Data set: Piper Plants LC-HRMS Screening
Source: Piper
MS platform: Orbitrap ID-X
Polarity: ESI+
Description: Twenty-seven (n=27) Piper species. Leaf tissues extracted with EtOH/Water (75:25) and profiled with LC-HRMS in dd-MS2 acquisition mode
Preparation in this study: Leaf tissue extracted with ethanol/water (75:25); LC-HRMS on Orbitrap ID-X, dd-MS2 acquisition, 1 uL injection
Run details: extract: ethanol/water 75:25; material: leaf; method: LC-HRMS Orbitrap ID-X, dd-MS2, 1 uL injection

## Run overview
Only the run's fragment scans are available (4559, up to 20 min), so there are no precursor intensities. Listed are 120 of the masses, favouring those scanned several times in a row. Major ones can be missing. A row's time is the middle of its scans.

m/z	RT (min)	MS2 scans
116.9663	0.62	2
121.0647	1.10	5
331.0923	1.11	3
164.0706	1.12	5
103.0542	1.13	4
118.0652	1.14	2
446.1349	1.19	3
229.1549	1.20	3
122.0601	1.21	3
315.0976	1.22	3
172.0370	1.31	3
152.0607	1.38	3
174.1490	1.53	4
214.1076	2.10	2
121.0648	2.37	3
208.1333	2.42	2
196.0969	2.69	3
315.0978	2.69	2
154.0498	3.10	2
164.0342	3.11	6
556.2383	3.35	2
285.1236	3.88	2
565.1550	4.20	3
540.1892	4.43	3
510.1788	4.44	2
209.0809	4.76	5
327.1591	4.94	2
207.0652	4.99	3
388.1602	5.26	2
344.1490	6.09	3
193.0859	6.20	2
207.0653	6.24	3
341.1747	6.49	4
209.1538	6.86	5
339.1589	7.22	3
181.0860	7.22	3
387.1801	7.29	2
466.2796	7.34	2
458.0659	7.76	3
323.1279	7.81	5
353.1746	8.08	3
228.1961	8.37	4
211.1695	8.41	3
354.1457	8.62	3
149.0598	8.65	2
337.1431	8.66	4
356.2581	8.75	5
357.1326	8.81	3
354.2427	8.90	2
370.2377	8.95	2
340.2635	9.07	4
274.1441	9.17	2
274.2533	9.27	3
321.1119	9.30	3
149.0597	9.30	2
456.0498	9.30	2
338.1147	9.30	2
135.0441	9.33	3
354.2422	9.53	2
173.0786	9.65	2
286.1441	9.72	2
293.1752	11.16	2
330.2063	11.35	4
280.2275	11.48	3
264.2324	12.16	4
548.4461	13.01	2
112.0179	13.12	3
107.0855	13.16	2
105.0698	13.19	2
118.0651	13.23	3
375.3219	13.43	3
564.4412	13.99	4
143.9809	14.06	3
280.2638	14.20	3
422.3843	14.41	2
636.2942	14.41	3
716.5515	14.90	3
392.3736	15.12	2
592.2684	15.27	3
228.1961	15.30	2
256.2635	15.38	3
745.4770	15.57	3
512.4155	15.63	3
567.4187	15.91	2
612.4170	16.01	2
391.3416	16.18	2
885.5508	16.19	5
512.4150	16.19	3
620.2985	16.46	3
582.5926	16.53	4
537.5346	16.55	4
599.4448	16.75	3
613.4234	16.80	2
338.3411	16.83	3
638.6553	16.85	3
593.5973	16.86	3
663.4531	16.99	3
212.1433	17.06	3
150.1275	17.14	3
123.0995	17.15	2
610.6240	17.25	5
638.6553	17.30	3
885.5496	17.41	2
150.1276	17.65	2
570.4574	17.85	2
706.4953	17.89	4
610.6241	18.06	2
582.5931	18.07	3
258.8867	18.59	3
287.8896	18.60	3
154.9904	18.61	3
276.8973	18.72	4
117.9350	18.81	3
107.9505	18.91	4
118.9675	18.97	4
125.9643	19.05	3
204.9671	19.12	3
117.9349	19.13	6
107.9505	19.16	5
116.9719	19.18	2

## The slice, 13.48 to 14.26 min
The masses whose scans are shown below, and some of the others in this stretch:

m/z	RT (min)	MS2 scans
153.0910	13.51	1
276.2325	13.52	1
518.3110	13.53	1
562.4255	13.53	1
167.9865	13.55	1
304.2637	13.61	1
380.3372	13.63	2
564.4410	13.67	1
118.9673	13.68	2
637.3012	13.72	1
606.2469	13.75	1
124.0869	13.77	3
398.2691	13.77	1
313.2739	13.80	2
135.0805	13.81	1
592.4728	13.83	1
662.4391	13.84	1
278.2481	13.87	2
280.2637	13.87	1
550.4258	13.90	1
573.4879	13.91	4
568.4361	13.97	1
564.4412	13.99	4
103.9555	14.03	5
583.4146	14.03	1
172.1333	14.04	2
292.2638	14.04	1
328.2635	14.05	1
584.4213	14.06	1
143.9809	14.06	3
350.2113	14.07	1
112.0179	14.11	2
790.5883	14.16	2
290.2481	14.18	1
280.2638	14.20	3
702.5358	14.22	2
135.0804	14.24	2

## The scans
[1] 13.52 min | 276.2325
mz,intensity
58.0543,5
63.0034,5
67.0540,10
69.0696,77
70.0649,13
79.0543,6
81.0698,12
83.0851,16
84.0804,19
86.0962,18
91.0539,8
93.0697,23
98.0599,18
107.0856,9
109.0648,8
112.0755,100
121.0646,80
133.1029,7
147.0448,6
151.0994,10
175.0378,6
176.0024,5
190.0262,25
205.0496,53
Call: Best ion formula, uncertain: C18H30NO+.
Annotated peaks:
- 67.0540 C5H7+
- 69.0696 C5H9+
- 70.0649 C4H8N+
- 79.0543 C6H7+
- 81.0698 C6H9+
- 83.0851 C6H11+
- 84.0804 C5H10N+
- 86.0962 C5H12N+
- 91.0539 C7H7+
- 93.0697 C7H9+
- 98.0599 C5H8NO+
- 107.0856 C8H11+
- 109.0648 C7H9O+
- 112.0755 C6H10NO+
- 121.0646 C8H9O+

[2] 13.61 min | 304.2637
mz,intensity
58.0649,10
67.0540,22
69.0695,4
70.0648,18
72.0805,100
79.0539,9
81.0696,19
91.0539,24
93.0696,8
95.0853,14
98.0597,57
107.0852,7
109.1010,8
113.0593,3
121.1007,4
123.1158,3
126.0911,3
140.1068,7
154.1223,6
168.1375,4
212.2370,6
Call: A weak lead: FA 16:3 amide of pyrrolidine, C20H33NO, [M+H]+.
Annotated peaks:
- 58.0649 C3H8N+
- 67.0540 C5H7+
- 69.0695 C5H9+
- 70.0648 C4H8N+
- 72.0805 C4H10N+
- 79.0539 C6H7+
- 81.0696 C6H9+
- 91.0539 C7H7+
- 93.0696 C7H9+
- 95.0853 C7H11+
- 98.0597 C5H8NO+
- 107.0852 C8H11+
- 109.1010 C8H13+
- 140.1068 C8H14NO+
- 154.1223 C9H16NO+
- 212.2370 C14H30N+ (C6H4O lost)

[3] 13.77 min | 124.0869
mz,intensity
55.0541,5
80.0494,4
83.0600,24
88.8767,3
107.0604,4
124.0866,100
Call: The ion is C6H10N3+.
Annotated peaks:
- 55.0541 C4H7+ (C2H3N3 lost)
- 80.0494 C5H6N+ (CH4N2 lost)
- 83.0600 C4H7N2+ (C2H3N lost)
- 107.0604 C6H7N2+ (NH3 lost)
- 124.0866 precursor

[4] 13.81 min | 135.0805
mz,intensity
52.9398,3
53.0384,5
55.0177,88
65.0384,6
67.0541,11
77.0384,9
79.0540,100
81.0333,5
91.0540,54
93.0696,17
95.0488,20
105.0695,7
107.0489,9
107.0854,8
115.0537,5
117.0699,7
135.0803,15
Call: The ion is C9H11O+.
Annotated peaks:
- 53.0384 C4H5+ (C5H6O lost)
- 55.0177 C3H3O+ (C6H8 lost)
- 65.0384 C5H5+ (C4H6O lost)
- 67.0541 C5H7+ (C4H4O lost)
- 77.0384 C6H5+ (C3H6O lost)
- 79.0540 C6H7+ (C3H4O lost)
- 81.0333 C5H5O+ (C4H6 lost)
- 91.0540 C7H7+ (C2H4O lost)
- 93.0696 C7H9+ (C2H2O lost)
- 95.0488 C6H7O+ (C3H4 lost)
- 105.0695 C8H9+ (CH2O lost)
- 107.0489 C7H7O+ (C2H4 lost)
- 107.0854 C8H11+ (CO lost)
- 117.0699 C9H9+ (H2O lost)
- 135.0803 precursor

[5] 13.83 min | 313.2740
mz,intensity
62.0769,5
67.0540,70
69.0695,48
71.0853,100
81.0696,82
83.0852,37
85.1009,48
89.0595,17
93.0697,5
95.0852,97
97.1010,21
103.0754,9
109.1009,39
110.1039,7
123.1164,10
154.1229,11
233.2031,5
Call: The ion is C19H37O3+. Class: Glycerolipids.
Annotated peaks:
- 67.0540 C5H7+
- 69.0695 C5H9+
- 71.0853 C5H11+
- 81.0696 C6H9+
- 83.0852 C6H11+
- 85.1009 C6H13+
- 93.0697 C7H9+
- 95.0852 C7H11+
- 97.1010 C7H13+
- 103.0754 C5H11O2+
- 109.1009 C8H13+
- 123.1164 C9H15+

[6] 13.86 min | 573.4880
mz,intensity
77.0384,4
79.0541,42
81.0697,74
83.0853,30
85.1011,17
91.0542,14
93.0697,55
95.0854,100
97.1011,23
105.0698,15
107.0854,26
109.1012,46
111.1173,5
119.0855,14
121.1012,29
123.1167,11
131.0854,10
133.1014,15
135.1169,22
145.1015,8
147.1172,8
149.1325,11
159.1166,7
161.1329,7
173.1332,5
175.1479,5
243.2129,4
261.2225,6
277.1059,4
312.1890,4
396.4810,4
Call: Formula only (level 4): ion C37H65O4+; adduct uncertain.
Annotated peaks:
- 79.0541 C6H7+
- 81.0697 C6H9+
- 83.0853 C6H11+
- 85.1011 C6H13+
- 91.0542 C7H7+
- 93.0697 C7H9+
- 95.0854 C7H11+
- 97.1011 C7H13+
- 105.0698 C8H9+
- 107.0854 C8H11+
- 109.1012 C8H13+
- 111.1173 C8H15+
- 119.0855 C9H11+
- 121.1012 C9H13+
- 123.1167 C9H15+
- 131.0854 C10H11+
- 133.1014 C10H13+
- 135.1169 C10H15+
- 145.1015 C11H13+
- 147.1172 C11H15+
- 149.1325 C11H17+
- 159.1166 C12H15+
- 161.1329 C12H17+
- 175.1479 C13H19+

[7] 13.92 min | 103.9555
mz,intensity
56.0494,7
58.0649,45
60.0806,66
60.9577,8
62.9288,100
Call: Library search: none. No formula scored well.

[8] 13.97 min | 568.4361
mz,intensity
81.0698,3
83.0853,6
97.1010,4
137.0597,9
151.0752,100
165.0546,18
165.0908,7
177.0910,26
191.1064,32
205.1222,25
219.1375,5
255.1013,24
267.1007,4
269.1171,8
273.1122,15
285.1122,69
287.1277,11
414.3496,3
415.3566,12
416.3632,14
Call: The ion is C36H58NO4+.
Annotated peaks:
- 83.0853 C6H11+
- 137.0597 C8H9O2+
- 151.0752 C9H11O2+
- 165.0546 C9H9O3+
- 165.0908 C10H13O2+
- 177.0910 C11H13O2+
- 191.1064 C12H15O2+
- 205.1222 C13H17O2+
- 219.1375 C14H19O2+
- 255.1013 C16H15O3+
- 267.1007 C17H15O3+
- 269.1171 C17H17O3+
- 273.1122 C16H17O4+
- 285.1122 C17H17O4+
- 287.1277 C17H19O4+
- 415.3566 C28H47O2+
- 416.3632 C28H48O2+•

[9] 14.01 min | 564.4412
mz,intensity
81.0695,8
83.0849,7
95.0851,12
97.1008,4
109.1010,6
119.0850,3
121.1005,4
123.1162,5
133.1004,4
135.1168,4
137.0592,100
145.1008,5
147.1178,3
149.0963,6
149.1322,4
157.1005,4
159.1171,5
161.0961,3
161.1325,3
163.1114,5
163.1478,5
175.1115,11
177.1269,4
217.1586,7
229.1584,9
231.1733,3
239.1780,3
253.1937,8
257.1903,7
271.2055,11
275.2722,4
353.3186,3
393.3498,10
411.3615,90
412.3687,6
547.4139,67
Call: Best ion formula, uncertain: C37H58NO3+.
Annotated peaks:
- 81.0695 C6H9+
- 83.0849 C6H11+
- 95.0851 C7H11+
- 97.1008 C7H13+
- 109.1010 C8H13+
- 123.1162 C9H15+
- 133.1004 C10H13+
- 137.0592 C8H9O2+
- 145.1008 C11H13+
- 149.0963 C10H13O+
- 157.1005 C12H13+
- 159.1171 C12H15+
- 163.1114 C11H15O+
- 163.1478 C12H19+
- 175.1115 C12H15O+
- 177.1269 C12H17O+
- 217.1586 C15H21O+
- 229.1584 C16H21O+
- 253.1937 C19H25+
- 257.1903 C18H25O+
- 271.2055 C19H27O+
- 275.2722 C20H35+
- 393.3498 C29H45+
- 411.3615 C29H47O+
- 547.4139 C37H55O3+ (NH3 lost)

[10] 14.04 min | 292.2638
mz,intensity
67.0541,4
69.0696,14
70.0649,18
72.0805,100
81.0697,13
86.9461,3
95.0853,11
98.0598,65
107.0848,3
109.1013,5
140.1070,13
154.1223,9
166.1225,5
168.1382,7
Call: A weak lead: FA 15:2 amide of pyrrolidine, C19H33NO, [M+H]+.
Annotated peaks:
- 67.0541 C5H7+
- 69.0696 C5H9+
- 70.0649 C4H8N+
- 72.0805 C4H10N+
- 81.0697 C6H9+
- 95.0853 C7H11+
- 98.0598 C5H8NO+
- 109.1013 C8H13+
- 140.1070 C8H14NO+
- 154.1223 C9H16NO+
- 166.1225 C10H16NO+
- 168.1382 C10H18NO+

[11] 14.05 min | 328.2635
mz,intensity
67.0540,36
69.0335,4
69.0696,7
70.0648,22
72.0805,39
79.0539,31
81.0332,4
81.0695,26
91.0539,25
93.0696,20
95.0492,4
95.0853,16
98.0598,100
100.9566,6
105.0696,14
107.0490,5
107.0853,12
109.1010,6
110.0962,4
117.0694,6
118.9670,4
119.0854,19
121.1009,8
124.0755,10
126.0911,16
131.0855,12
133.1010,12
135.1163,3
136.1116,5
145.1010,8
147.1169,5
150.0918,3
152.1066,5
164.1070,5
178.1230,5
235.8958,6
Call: The ion is C22H34NO+. This scan alone may not settle the call.
Annotated peaks:
- 67.0540 C5H7+
- 69.0335 C4H5O+
- 69.0696 C5H9+
- 70.0648 C4H8N+
- 72.0805 C4H10N+
- 79.0539 C6H7+
- 81.0332 C5H5O+
- 81.0695 C6H9+
- 91.0539 C7H7+
- 93.0696 C7H9+
- 95.0853 C7H11+
- 98.0598 C5H8NO+
- 105.0696 C8H9+
- 107.0490 C7H7O+
- 107.0853 C8H11+
- 109.1010 C8H13+
- 110.0962 C7H12N+
- 117.0694 C9H9+
- 119.0854 C9H11+
- 121.1009 C9H13+
- 124.0755 C7H10NO+
- 126.0911 C7H12NO+
- 131.0855 C10H11+
- 133.1010 C10H13+
- 136.1116 C9H14N+
- 145.1010 C11H13+
- 147.1169 C11H15+
- 152.1066 C9H14NO+
- 164.1070 C10H14NO+
- 178.1230 C11H16NO+

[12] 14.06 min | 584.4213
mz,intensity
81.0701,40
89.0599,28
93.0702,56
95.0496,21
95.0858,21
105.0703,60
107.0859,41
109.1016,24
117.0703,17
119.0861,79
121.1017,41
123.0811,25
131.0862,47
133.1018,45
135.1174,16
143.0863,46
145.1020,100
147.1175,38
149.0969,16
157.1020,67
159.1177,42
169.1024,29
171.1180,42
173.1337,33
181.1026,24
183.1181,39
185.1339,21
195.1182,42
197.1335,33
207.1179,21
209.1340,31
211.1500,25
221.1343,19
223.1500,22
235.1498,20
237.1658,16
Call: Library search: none. No formula scored well. Low-mass fragments fit 109.1016 C8H13+, 107.0859 C8H11+, 105.0703 C8H9+, 95.0858 C7H11+, 95.0496 C6H7O+, 93.0702 C7H9+, 89.0599 C4H9O2+, 81.0701 C6H9+. Commonly read as 89.0599 (polyethylene glycol unit), though other structures fit.

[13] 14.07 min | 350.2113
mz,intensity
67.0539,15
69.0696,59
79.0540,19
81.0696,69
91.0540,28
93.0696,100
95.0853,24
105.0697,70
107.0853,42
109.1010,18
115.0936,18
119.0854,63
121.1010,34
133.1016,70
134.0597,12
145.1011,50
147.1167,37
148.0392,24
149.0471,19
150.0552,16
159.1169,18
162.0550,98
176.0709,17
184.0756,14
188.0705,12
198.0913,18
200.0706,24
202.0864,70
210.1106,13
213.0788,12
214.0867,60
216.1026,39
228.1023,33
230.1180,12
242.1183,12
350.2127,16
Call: Best ion formula, uncertain: C23H28NO2+.
Annotated peaks:
- 67.0539 C5H7+
- 69.0696 C5H9+
- 79.0540 C6H7+
- 81.0696 C6H9+
- 91.0540 C7H7+
- 93.0696 C7H9+
- 95.0853 C7H11+
- 105.0697 C8H9+
- 107.0853 C8H11+
- 109.1010 C8H13+
- 119.0854 C9H11+
- 121.1010 C9H13+
- 133.1016 C10H13+
- 134.0597 C8H8NO+
- 145.1011 C11H13+
- 147.1167 C11H15+
- 148.0392 C8H6NO2+
- 149.0471 C8H7NO2+•
- 150.0552 C8H8NO2+
- 159.1169 C12H15+
- 162.0550 C9H8NO2+
- 176.0709 C10H10NO2+
- 184.0756 C12H10NO+
- 188.0705 C11H10NO2+
- 198.0913 C13H12NO+
- 200.0706 C12H10NO2+
- 202.0864 C12H12NO2+
- 213.0788 C13H11NO2+•
- 214.0867 C13H12NO2+
- 228.1023 C14H14NO2+
- 230.1180 C14H16NO2+
- 350.2127 precursor

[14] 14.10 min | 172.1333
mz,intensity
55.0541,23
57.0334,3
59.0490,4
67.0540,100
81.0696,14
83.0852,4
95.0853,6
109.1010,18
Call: The ion is C9H18NO2+.
Annotated peaks:
- 55.0541 C4H7+
- 59.0490 C3H7O+
- 67.0540 C5H7+
- 81.0696 C6H9+ (C3H9NO2 lost)
- 95.0853 C7H11+ (C2H7NO2 lost)
- 109.1010 C8H13+ (CH5NO2 lost)

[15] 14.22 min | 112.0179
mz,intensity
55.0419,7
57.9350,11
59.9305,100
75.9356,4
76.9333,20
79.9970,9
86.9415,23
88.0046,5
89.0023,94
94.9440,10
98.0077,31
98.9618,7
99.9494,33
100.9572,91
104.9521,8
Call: Reads as inorganic or metal-containing ion.

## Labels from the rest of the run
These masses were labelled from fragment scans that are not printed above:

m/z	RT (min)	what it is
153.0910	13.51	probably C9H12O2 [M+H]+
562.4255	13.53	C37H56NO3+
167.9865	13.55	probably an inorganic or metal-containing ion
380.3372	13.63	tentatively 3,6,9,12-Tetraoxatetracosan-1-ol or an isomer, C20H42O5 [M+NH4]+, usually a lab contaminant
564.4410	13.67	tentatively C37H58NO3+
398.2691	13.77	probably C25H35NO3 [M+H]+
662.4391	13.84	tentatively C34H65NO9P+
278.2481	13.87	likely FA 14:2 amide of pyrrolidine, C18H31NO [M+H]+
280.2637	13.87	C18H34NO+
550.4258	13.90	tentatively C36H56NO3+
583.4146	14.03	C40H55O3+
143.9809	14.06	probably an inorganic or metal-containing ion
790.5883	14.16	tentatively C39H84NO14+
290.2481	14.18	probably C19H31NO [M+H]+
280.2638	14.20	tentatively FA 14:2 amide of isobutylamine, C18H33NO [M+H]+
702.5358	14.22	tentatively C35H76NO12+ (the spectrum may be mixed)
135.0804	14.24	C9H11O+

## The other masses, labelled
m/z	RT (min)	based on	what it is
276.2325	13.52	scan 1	tentatively C18H30NO+
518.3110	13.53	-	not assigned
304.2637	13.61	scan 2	tentatively FA 16:3 amide of pyrrolidine, C20H33NO [M+H]+
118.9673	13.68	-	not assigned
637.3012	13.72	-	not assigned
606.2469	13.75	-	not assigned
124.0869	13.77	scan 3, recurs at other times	C6H10N3+ (perhaps background, or a peak's tail)
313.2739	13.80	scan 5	C19H37O3+
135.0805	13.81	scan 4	C9H11O+
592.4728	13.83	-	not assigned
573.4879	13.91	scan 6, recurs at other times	C37H65O4+ (perhaps background, or a peak's tail)
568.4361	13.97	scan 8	C36H58NO4+
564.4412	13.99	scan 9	tentatively C37H58NO3+
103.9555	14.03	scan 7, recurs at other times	not assigned (perhaps background, or a peak's tail)
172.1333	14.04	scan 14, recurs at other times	C9H18NO2+ (perhaps background, or a peak's tail)
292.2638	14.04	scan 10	tentatively FA 15:2 amide of pyrrolidine, C19H33NO [M+H]+
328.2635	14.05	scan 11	probably C22H34NO+
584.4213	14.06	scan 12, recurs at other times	not assigned (perhaps background, or a peak's tail)
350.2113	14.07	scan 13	tentatively C23H28NO2+
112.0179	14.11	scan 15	probably an inorganic or metal-containing ion